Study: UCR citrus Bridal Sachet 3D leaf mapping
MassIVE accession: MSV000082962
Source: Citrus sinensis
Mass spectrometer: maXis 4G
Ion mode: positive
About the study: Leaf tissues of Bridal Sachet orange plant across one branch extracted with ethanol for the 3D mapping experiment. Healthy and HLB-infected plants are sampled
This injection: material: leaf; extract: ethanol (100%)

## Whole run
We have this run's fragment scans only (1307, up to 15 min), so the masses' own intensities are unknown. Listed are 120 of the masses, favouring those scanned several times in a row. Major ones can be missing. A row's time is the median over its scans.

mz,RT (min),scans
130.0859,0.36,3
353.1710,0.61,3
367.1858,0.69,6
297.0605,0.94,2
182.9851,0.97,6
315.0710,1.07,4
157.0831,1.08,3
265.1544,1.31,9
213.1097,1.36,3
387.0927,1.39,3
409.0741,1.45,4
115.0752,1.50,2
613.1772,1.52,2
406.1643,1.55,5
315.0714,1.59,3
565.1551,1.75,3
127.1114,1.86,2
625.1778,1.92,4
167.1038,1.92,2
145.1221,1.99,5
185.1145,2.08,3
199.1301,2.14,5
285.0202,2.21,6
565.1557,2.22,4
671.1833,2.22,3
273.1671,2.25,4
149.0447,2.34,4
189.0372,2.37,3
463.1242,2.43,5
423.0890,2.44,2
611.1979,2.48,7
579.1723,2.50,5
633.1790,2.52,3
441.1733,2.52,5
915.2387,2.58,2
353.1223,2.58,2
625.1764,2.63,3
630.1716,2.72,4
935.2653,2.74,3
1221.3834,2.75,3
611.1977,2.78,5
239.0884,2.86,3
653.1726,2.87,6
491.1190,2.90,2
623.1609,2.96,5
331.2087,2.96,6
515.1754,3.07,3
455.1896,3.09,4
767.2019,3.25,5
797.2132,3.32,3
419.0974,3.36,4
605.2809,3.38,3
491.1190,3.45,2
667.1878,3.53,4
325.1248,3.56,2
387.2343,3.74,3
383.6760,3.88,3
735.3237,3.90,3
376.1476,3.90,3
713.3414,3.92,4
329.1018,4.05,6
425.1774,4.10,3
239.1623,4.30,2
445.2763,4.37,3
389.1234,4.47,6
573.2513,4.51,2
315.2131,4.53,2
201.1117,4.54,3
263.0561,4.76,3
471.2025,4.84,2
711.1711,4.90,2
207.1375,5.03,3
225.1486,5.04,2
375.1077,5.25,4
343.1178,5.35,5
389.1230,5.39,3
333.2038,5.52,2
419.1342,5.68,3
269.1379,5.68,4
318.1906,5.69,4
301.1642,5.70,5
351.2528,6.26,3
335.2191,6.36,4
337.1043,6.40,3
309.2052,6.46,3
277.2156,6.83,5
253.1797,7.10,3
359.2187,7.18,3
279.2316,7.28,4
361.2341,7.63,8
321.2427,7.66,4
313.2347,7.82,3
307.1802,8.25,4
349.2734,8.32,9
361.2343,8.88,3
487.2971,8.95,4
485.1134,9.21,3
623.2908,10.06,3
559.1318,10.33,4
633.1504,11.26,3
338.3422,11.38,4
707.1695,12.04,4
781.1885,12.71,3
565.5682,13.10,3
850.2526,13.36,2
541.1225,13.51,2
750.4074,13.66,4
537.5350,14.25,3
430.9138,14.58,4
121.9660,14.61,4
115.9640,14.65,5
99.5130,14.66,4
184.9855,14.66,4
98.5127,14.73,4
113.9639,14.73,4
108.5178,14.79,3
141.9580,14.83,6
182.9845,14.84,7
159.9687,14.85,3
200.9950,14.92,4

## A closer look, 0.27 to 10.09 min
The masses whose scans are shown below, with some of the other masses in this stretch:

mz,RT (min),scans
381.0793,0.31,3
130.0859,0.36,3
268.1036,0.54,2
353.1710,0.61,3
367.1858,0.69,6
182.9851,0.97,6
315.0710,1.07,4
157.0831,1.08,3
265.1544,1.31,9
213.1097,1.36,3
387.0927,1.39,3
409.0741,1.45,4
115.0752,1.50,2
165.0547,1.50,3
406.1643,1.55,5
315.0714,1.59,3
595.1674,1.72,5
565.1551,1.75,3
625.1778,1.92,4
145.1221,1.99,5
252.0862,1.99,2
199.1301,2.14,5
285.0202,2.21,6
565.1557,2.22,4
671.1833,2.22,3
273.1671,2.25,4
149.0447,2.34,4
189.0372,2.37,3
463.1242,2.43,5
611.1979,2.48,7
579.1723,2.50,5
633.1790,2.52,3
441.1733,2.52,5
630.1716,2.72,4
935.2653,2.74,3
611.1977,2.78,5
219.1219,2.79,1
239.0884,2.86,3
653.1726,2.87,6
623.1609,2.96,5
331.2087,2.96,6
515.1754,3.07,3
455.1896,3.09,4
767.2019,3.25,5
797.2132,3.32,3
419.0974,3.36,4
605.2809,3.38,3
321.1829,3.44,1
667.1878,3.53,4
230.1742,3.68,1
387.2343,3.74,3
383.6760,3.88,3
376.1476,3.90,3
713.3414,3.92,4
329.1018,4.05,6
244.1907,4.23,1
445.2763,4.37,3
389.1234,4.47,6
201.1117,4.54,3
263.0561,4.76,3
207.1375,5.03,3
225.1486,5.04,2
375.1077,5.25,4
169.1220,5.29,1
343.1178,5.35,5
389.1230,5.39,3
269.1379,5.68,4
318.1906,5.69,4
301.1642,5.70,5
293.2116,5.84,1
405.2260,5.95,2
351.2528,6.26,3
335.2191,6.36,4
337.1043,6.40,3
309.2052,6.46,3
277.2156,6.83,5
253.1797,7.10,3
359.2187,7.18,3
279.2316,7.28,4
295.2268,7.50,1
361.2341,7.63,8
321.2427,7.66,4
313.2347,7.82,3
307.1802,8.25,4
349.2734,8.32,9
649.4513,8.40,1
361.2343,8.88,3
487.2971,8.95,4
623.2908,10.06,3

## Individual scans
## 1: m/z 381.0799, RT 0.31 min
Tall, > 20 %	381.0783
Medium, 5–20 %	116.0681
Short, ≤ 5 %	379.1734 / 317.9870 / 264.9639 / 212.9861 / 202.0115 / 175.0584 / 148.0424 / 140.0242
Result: Tentative composition C12H22KO11+. This ion alone may not settle the call.

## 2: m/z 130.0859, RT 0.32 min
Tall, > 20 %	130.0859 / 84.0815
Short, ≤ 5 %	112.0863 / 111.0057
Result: Ion C6H12NO2+, likely [M+H]+ of C6H11NO2; structure open. A better scan would help confirm this.
Assigned peaks: 130.0859: C6H12NO2+ (precursor); 84.0815: C5H10N+ (loss of CH2O2)
Ranked candidates for C6H11NO2 [M+H]+: N-Methyl-L-proline, CN1CCCC1C(=O)O 0.23; something else 0.77

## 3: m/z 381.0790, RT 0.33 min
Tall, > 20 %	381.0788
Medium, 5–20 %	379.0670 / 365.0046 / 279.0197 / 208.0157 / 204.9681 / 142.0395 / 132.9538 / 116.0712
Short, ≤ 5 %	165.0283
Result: Tentative composition C12H22KO11+. This ion alone may not settle the call.

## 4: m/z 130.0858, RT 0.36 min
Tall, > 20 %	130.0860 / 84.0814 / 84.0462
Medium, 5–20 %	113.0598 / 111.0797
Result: Ion formula C6H12NO2+; adduct and structure open. Class: Carboxylic acids and derivatives.
Assigned peaks: 130.0860: C6H12NO2+ (precursor); 113.0598: C6H9O2+ (loss of NH3); 84.0814: C5H10N+ (loss of CH2O2)

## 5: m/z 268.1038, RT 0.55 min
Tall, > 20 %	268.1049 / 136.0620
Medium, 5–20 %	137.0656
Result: Likely Adenosine, Nc1ncnc2c1ncn2C1OC(CO)C(O)C1O (C10H13N5O4, [M+H]+).
Assigned peaks: 268.1049: C10H14N5O4+ (precursor); 136.0620: C5H6N5+ protonated adenine
Ranked candidates for C10H13N5O4 [M+H]+: Adenosine, Nc1ncnc2c1ncn2C1OC(CO)C(O)C1O 0.78; something else 0.22

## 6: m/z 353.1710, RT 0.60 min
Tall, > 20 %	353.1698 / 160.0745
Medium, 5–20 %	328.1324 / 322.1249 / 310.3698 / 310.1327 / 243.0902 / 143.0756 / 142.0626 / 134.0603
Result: Tentative composition C17H25N2O6+.
Assigned peaks: 353.1698: C17H25N2O6+ (precursor); 322.1249: C16H20NO6+ (loss of CH5N); 160.0745: C10H10NO+; 134.0603: C8H8NO+
Ranked candidates for C17H24N2O6 [M+H]+: CNCCc1c[nH]c2ccc(OC3OC(CO)C(O)C(O)C3O)cc12 0.13; something else 0.87

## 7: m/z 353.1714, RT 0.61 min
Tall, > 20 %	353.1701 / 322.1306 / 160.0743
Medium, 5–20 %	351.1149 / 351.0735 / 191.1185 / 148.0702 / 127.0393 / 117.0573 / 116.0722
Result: Tentative composition C17H25N2O6+. A better scan would help confirm this.

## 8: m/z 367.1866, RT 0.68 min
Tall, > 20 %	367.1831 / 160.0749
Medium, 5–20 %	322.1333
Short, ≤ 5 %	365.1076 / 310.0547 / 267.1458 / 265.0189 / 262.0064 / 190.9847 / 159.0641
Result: Ion C18H27N2O6+, likely [M+H]+ of C18H26N2O6; structure open. A better scan would help confirm this.
Assigned peaks: 367.1831: C18H27N2O6+ (precursor); 160.0749: C10H10NO+; 159.0641: C7H11O4+
Ranked candidates for C18H26N2O6 [M+H]+: CN(C)CCc1c[nH]c2ccc(OC3OC(CO)C(O)C(O)C3O)cc12 0.48; CN(C)CCc1c[nH]c2cc(OC3OC(CO)C(O)C(O)C3O)ccc12 0.17; something else 0.35

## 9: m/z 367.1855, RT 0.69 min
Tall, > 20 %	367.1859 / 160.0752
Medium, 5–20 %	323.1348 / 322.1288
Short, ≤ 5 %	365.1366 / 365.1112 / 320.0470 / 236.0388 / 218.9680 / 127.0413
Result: Ion C18H27N2O6+, likely [M+H]+ of C18H26N2O6; structure open. A better scan would help confirm this.
Assigned peaks: 367.1859: C18H27N2O6+ (precursor); 322.1288: C16H20NO6+ (loss of C2H7N); 160.0752: C10H10NO+
Ranked candidates for C18H26N2O6 [M+H]+: CN(C)CCc1c[nH]c2ccc(OC3OC(CO)C(O)C(O)C3O)cc12 0.48; CN(C)CCc1c[nH]c2cc(OC3OC(CO)C(O)C(O)C3O)ccc12 0.17; something else 0.35

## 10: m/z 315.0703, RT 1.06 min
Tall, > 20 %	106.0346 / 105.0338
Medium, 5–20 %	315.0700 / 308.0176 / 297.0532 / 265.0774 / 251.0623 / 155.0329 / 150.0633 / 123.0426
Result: Ion formula C13H15O9+; adduct and structure open. This ion alone may not settle the call.
Assigned peaks: 315.0700: C13H15O9+ (precursor); 155.0329: C7H7O4+; 123.0426: C7H7O2+; 105.0338: C7H5O+

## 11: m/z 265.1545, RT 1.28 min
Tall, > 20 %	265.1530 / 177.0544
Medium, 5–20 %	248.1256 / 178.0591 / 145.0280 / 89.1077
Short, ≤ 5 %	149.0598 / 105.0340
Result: Level 3: C14H20N2O3 | [M+H]+ | Feruloylputrescine or isomer | COc1cc(C=CC(=O)NCCCCN)ccc1O. Compound class: Cinnamic acids and derivatives.
Assigned peaks: 265.1530: C14H21N2O3+ (precursor); 248.1256: C14H18NO3+ (loss of NH3); 177.0544: C10H9O3+ (loss of C4H12N2); 149.0598: C9H9O2+; 145.0280: C9H5O2+; 105.0340: C7H5O+; 89.1077: C4H13N2+

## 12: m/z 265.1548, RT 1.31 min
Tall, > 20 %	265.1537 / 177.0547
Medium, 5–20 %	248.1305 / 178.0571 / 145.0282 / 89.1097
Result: Best structure, with high confidence: Feruloylputrescine, COc1cc(C=CC(=O)NCCCCN)ccc1O (C14H20N2O3, [M+H]+). Class: Cinnamic acids and derivatives.
Assigned peaks: 265.1537: C14H21N2O3+ (precursor); 177.0547: C10H9O3+ feruloyl acylium; 145.0282: C9H5O2+
Ranked candidates for C14H20N2O3 [M+H]+: Feruloylputrescine, COc1cc(C=CC(=O)NCCCCN)ccc1O 0.99; something else 0.01

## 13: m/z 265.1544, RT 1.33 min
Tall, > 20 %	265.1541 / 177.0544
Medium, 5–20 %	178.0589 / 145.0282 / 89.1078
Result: Best structure, with high confidence: Feruloylputrescine, COc1cc(C=CC(=O)NCCCCN)ccc1O (C14H20N2O3, [M+H]+). Class: Cinnamic acids and derivatives.
Assigned peaks: 265.1541: C14H21N2O3+ (precursor); 177.0544: C10H9O3+ feruloyl acylium; 145.0282: C9H5O2+; 89.1078: C4H13N2+ (*NCCCCN)
Ranked candidates for C14H20N2O3 [M+H]+: Feruloylputrescine, COc1cc(C=CC(=O)NCCCCN)ccc1O 0.99; something else 0.01

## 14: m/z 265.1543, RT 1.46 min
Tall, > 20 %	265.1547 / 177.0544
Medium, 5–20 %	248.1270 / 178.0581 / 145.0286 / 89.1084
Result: Feruloylputrescine, C14H20N2O3, [M+H]+, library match (level 2). SMILES Oc1ccc(C=CC(=O)NCCCCN)cc1OC.
Assigned peaks: 265.1547: C14H21N2O3+ (precursor); 248.1270: C14H18NO3+ (loss of NH3); 177.0544: C10H9O3+ feruloyl acylium; 145.0286: C9H5O2+; 89.1084: C4H13N2+ (*NCCCCN)

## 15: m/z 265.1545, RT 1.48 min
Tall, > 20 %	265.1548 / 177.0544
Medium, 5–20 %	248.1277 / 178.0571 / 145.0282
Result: C14H20N2O3, seen as [M+H]+. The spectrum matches Feruloylputrescine, c1(O)ccc(C=CC(=O)NCCCCN)cc1OC (MSI level 2). Belongs to Phenylpropanoids and polyketides > Cinnamic acids and derivatives.
Assigned peaks: 265.1548: C14H21N2O3+ (precursor); 248.1277: C14H18NO3+ (loss of NH3); 177.0544: C10H9O3+ feruloyl acylium; 145.0282: C9H5O2+

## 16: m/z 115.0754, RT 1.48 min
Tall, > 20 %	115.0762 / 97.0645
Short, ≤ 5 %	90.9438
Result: Ion C6H11O2+, likely [M+H]+ of C6H10O2; structure open.
Assigned peaks: 115.0762: C6H11O2+ (precursor); 97.0645: C6H9O+ (loss of H2O)
Ranked candidates for C6H10O2 [M+H]+: Hexane-2,5-dione, CC(=O)CCC(C)=O 0.18; 5-Hexanolide, CC1CCCC(=O)O1 0.04; Gamma-Caprolactone, CCC1CCC(=O)O1 0.03; something else 0.75

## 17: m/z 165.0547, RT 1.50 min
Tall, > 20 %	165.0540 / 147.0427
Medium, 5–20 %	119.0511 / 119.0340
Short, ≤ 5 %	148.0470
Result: Ion formula C9H9O3+; adduct and structure open. Class: Cinnamic acids and derivatives.
Assigned peaks: 165.0540: C9H9O3+ (precursor); 147.0427: C9H7O2+ (loss of H2O)

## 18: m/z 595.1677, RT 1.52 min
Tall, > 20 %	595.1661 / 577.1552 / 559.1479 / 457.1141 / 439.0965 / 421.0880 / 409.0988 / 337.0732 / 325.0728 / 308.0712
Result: Ion formula C27H31O15+; adduct and structure open.
Assigned peaks: 595.1661: C27H31O15+ (precursor); 577.1552: C27H29O14+ (loss of H2O); 559.1479: C27H27O13+ (loss of 2 H2O); 409.0988: C15H21O13+; 337.0732: C12H17O11+; 325.0728: C11H17O11+

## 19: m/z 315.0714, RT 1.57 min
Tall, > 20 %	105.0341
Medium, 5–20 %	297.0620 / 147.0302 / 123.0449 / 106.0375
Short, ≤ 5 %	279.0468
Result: Ion formula C13H15O9+; adduct and structure open. This ion alone may not settle the call.
Assigned peaks: 297.0620: C13H13O8+ (loss of H2O); 279.0468: C13H11O7+ (loss of 2 H2O); 123.0449: C7H7O2+; 105.0341: C7H5O+

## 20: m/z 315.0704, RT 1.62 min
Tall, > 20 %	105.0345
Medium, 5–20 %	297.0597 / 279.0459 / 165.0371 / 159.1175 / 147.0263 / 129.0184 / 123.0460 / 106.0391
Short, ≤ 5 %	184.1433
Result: Ion formula C13H15O9+; adduct and structure open. This ion alone may not settle the call.
Assigned peaks: 297.0597: C13H13O8+ (loss of H2O); 129.0184: C5H5O4+; 105.0345: C7H5O+

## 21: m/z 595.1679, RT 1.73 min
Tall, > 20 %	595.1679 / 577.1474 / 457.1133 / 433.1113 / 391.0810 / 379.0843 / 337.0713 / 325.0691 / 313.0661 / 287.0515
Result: Ion formula C27H31O15+; adduct and structure open.
Assigned peaks: 595.1679: C27H31O15+ (precursor); 577.1474: C27H29O14+ (loss of H2O); 433.1113: C21H21O10+; 379.0843: C14H19O12+; 337.0713: C19H13O6+; 325.0691: C18H13O6+; 287.0515: C15H11O6+

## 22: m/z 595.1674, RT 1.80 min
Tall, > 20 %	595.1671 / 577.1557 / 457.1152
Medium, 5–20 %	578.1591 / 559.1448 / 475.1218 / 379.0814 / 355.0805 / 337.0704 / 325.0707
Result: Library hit: Vicenin 2; C27H30O15; [M+H]+; O=c1cc(-c2ccc(O)cc2)oc2c(C3OC(CO)C(O)C(O)C3O)c(O)c(C3OC(CO)C(O)C(O)C3O)c(O)c12. Compound class: Flavonoids.
Assigned peaks: 595.1671: C27H31O15+ (precursor); 577.1557: C27H29O14+ (loss of H2O); 559.1448: C27H27O13+ (loss of 2 H2O); 475.1218: C23H23O11+; 355.0805: C19H15O7+; 337.0704: C19H13O6+; 325.0707: C18H13O6+

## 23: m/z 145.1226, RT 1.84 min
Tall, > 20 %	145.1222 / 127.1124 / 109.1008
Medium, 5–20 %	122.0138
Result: Ion C8H17O2+, likely [M+H]+ of C8H16O2; structure open.
Assigned peaks: 145.1222: C8H17O2+ (precursor); 127.1124: C8H15O+ (loss of H2O); 109.1008: C8H13+ (loss of 2 H2O)
Ranked candidates for C8H16O2 [M+H]+: Tetrahydro-2,5-dimethyl-2H-pyranmethanol, CC1CCC(C)(CO)OC1 0.06; 2,5,6-trimethyloxan-2-ol, CC1CCC(C)(O)OC1C 0.04; something else 0.90

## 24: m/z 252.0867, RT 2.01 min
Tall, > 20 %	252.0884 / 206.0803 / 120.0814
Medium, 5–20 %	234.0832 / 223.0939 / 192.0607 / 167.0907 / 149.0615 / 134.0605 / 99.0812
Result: Ion C12H14NO5+, likely [M+H]+ of C12H13NO5; structure open.
Assigned peaks: 252.0884: C12H14NO5+ (precursor); 206.0803: C11H12NO3+ (loss of CH2O2); 134.0605: C8H8NO+; 120.0814: C8H10N+; 99.0812: C6H11O+
Ranked candidates for C12H13NO5 [M+H]+: n-carboxyacetyl-d-phenylalanine, O=C(O)CC(=O)NC(Cc1ccccc1)C(=O)O 0.13; something else 0.87

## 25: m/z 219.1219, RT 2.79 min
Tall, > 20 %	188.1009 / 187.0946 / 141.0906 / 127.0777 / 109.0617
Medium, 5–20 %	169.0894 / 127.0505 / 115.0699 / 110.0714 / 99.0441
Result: Tentative composition C10H19O5+. The call may need more than this one scan.
Assigned peaks: 187.0946: C9H15O4+ (loss of CH4O); 141.0906: C8H13O2+ (loss of C2H6O3); 99.0441: C5H7O2+

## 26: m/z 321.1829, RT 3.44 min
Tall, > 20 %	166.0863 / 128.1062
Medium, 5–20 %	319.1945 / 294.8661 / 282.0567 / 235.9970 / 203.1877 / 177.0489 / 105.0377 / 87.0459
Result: Tentative composition C17H25N2O4+. A better scan would help confirm this. Much of the strong signal is not assigned to this ion.

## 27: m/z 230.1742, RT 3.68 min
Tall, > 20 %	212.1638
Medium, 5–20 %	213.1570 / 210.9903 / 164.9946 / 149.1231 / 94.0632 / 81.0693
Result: Ion formula C12H24NO3+; adduct and structure open.
Assigned peaks: 212.1638: C12H22NO2+ (loss of H2O); 81.0693: C6H9+

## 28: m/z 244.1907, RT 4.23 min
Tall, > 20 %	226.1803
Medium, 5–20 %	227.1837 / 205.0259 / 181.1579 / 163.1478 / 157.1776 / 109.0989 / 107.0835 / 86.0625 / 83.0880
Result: Tentative composition C13H26NO3+. A better scan would help confirm this.
Assigned peaks: 226.1803: C13H24NO2+ (loss of H2O); 181.1579: C12H21O+ (loss of CH5NO2); 163.1478: C12H19+

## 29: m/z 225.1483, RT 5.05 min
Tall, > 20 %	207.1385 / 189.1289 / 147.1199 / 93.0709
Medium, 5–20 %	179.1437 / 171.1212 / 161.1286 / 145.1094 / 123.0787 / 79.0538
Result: Ion formula C13H21O3+; adduct and structure open.
Assigned peaks: 207.1385: C13H19O2+ (loss of H2O); 179.1437: C12H19O+ (loss of CH2O2); 123.0787: C8H11O+; 93.0709: C7H9+; 79.0538: C6H7+

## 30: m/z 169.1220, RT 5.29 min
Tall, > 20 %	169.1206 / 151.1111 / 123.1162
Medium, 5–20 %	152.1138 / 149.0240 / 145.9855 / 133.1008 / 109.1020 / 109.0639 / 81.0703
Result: Ion formula C10H17O2+; adduct and structure open.
Assigned peaks: 169.1206: C10H17O2+ (precursor); 151.1111: C10H15O+ (loss of H2O); 133.1008: C10H13+ (loss of 2 H2O); 123.1162: C9H15+ (loss of CH2O2); 109.1020: C8H13+ (loss of C2H4O2); 109.0639: C7H9O+ (loss of C3H8O); 81.0703: C6H9+ (loss of C4H8O2)

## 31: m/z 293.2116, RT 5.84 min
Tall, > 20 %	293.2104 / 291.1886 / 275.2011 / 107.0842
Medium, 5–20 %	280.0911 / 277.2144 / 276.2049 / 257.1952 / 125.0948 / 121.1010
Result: Ion formula C18H29O3+; adduct and structure open.
Assigned peaks: 293.2104: C18H29O3+ (precursor); 275.2011: C18H27O2+ (loss of H2O); 125.0948: C8H13O+; 121.1010: C9H13+; 107.0842: C8H11+

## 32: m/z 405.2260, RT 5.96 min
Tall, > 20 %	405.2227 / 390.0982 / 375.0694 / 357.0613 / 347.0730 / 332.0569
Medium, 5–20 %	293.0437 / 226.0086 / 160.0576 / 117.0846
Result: No confident formula. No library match.

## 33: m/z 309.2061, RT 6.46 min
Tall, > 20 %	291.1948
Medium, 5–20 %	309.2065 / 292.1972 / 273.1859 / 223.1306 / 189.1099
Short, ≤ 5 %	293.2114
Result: Level 3: related to FA 18:3;O2, with -H2 (-2.0157 Da). Ion C18H29O4+, neutral C18H28O4. The link is tentative.
Assigned peaks: 309.2065: C18H29O4+ (precursor); 291.1948: C18H27O3+ (loss of H2O); 273.1859: C18H25O2+ (loss of 2 H2O); 189.1099: C9H17O4+

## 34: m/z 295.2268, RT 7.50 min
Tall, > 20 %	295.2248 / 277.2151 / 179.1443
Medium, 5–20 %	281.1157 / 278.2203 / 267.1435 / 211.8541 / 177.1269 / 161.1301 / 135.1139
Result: Ion C18H31O3+, likely [M+H]+ of C18H30O3; structure open.

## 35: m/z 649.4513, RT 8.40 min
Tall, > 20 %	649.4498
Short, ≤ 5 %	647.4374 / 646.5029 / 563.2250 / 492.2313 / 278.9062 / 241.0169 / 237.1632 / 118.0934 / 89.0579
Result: Tentative composition C32H66NaO11+. This ion alone may not settle the call.

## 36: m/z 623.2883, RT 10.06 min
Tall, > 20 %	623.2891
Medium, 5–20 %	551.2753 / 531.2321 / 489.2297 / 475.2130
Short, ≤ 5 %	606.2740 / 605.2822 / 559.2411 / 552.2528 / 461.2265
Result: No confident formula. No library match.

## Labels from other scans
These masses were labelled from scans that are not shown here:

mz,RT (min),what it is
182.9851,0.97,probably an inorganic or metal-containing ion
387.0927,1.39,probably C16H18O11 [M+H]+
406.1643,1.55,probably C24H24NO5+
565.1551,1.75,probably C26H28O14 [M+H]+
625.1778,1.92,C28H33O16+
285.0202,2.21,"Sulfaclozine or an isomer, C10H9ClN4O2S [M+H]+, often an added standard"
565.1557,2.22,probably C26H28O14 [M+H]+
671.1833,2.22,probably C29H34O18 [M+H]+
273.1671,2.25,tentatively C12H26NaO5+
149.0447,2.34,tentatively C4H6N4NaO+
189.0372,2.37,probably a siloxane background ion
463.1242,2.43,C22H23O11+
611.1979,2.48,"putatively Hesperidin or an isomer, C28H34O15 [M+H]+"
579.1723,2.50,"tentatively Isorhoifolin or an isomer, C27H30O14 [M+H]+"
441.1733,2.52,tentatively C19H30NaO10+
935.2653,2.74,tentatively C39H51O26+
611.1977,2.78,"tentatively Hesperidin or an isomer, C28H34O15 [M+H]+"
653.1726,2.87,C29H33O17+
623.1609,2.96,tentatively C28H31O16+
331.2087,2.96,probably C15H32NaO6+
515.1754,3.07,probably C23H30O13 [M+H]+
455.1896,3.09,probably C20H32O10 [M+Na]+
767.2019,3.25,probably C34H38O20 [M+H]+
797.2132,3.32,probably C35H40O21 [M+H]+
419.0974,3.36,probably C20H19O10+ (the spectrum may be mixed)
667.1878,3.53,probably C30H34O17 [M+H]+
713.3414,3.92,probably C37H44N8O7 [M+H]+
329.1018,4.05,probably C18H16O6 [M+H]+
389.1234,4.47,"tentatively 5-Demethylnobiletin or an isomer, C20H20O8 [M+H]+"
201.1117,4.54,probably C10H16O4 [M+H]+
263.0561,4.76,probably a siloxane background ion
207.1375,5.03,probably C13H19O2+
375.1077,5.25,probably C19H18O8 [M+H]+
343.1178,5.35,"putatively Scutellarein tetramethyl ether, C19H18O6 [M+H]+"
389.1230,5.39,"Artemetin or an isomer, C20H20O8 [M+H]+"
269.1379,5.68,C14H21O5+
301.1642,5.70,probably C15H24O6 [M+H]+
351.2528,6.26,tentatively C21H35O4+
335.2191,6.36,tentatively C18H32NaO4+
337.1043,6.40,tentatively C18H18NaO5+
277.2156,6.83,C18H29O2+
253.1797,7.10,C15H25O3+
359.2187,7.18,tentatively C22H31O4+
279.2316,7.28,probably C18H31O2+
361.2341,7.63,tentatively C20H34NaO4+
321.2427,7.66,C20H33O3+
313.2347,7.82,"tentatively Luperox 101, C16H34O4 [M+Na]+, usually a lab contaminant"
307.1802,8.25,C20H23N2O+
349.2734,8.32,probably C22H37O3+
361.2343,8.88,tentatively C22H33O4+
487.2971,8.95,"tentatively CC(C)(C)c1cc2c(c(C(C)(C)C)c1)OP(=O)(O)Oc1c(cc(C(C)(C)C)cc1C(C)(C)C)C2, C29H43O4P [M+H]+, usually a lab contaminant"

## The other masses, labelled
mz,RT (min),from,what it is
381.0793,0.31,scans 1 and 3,tentatively C12H22KO11+
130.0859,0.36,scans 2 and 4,probably C6H11NO2 [M+H]+
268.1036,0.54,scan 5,"likely Adenosine, C10H13N5O4 [M+H]+"
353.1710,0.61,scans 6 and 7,tentatively C17H25N2O6+
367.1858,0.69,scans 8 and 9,probably C18H26N2O6 [M+H]+
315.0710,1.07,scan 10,probably C13H15O9+
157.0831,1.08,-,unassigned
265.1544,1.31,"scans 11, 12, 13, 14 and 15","Feruloylputrescine, C14H20N2O3 [M+H]+"
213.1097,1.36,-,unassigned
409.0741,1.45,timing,probably [M+Na]+ of the molecule that gives 387.0927 (C16H18O11)
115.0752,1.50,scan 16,probably C6H10O2 [M+H]+
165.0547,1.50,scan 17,C9H9O3+
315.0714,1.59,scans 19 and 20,probably C13H15O9+
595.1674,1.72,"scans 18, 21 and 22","putatively Vicenin 2, C27H30O15 [M+H]+"
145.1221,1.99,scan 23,probably C8H16O2 [M+H]+
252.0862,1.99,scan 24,probably C12H13NO5 [M+H]+
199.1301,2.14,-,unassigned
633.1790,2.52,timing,probably [M+Na]+ of the molecule that gives 611.1979 (putatively Hesperidin or an isomer)
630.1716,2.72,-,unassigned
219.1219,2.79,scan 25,tentatively C10H19O5+
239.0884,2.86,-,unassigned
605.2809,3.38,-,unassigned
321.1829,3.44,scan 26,tentatively C17H25N2O4+ (the spectrum may be mixed)
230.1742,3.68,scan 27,C12H24NO3+
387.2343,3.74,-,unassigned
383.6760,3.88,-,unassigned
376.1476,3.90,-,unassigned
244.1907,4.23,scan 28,tentatively C13H26NO3+
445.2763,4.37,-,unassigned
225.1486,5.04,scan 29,C13H21O3+
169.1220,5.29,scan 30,C10H17O2+
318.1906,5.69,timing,probably [M+NH4]+ of the molecule that gives 301.1642 (C15H24O6)
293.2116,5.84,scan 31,C18H29O3+
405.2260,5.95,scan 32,unassigned
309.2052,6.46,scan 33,C18H29O4+
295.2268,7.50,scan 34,probably C18H30O3 [M+H]+
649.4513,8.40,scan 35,tentatively C32H66NaO11+
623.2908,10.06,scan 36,unassigned

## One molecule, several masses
- At 1.39 min, 2 masses probably come from one molecule, C16H18O11: 387.0927 [M+H]+ and 409.0741 [M+Na]+.
- At 2.48 min, 2 masses probably come from one molecule, putatively Hesperidin or an isomer (C28H34O15): 611.1979 [M+H]+ and 633.1790 [M+Na]+.
- At 5.70 min, 2 masses probably come from one molecule, C15H24O6: 301.1642 [M+H]+ and 318.1906 [M+NH4]+.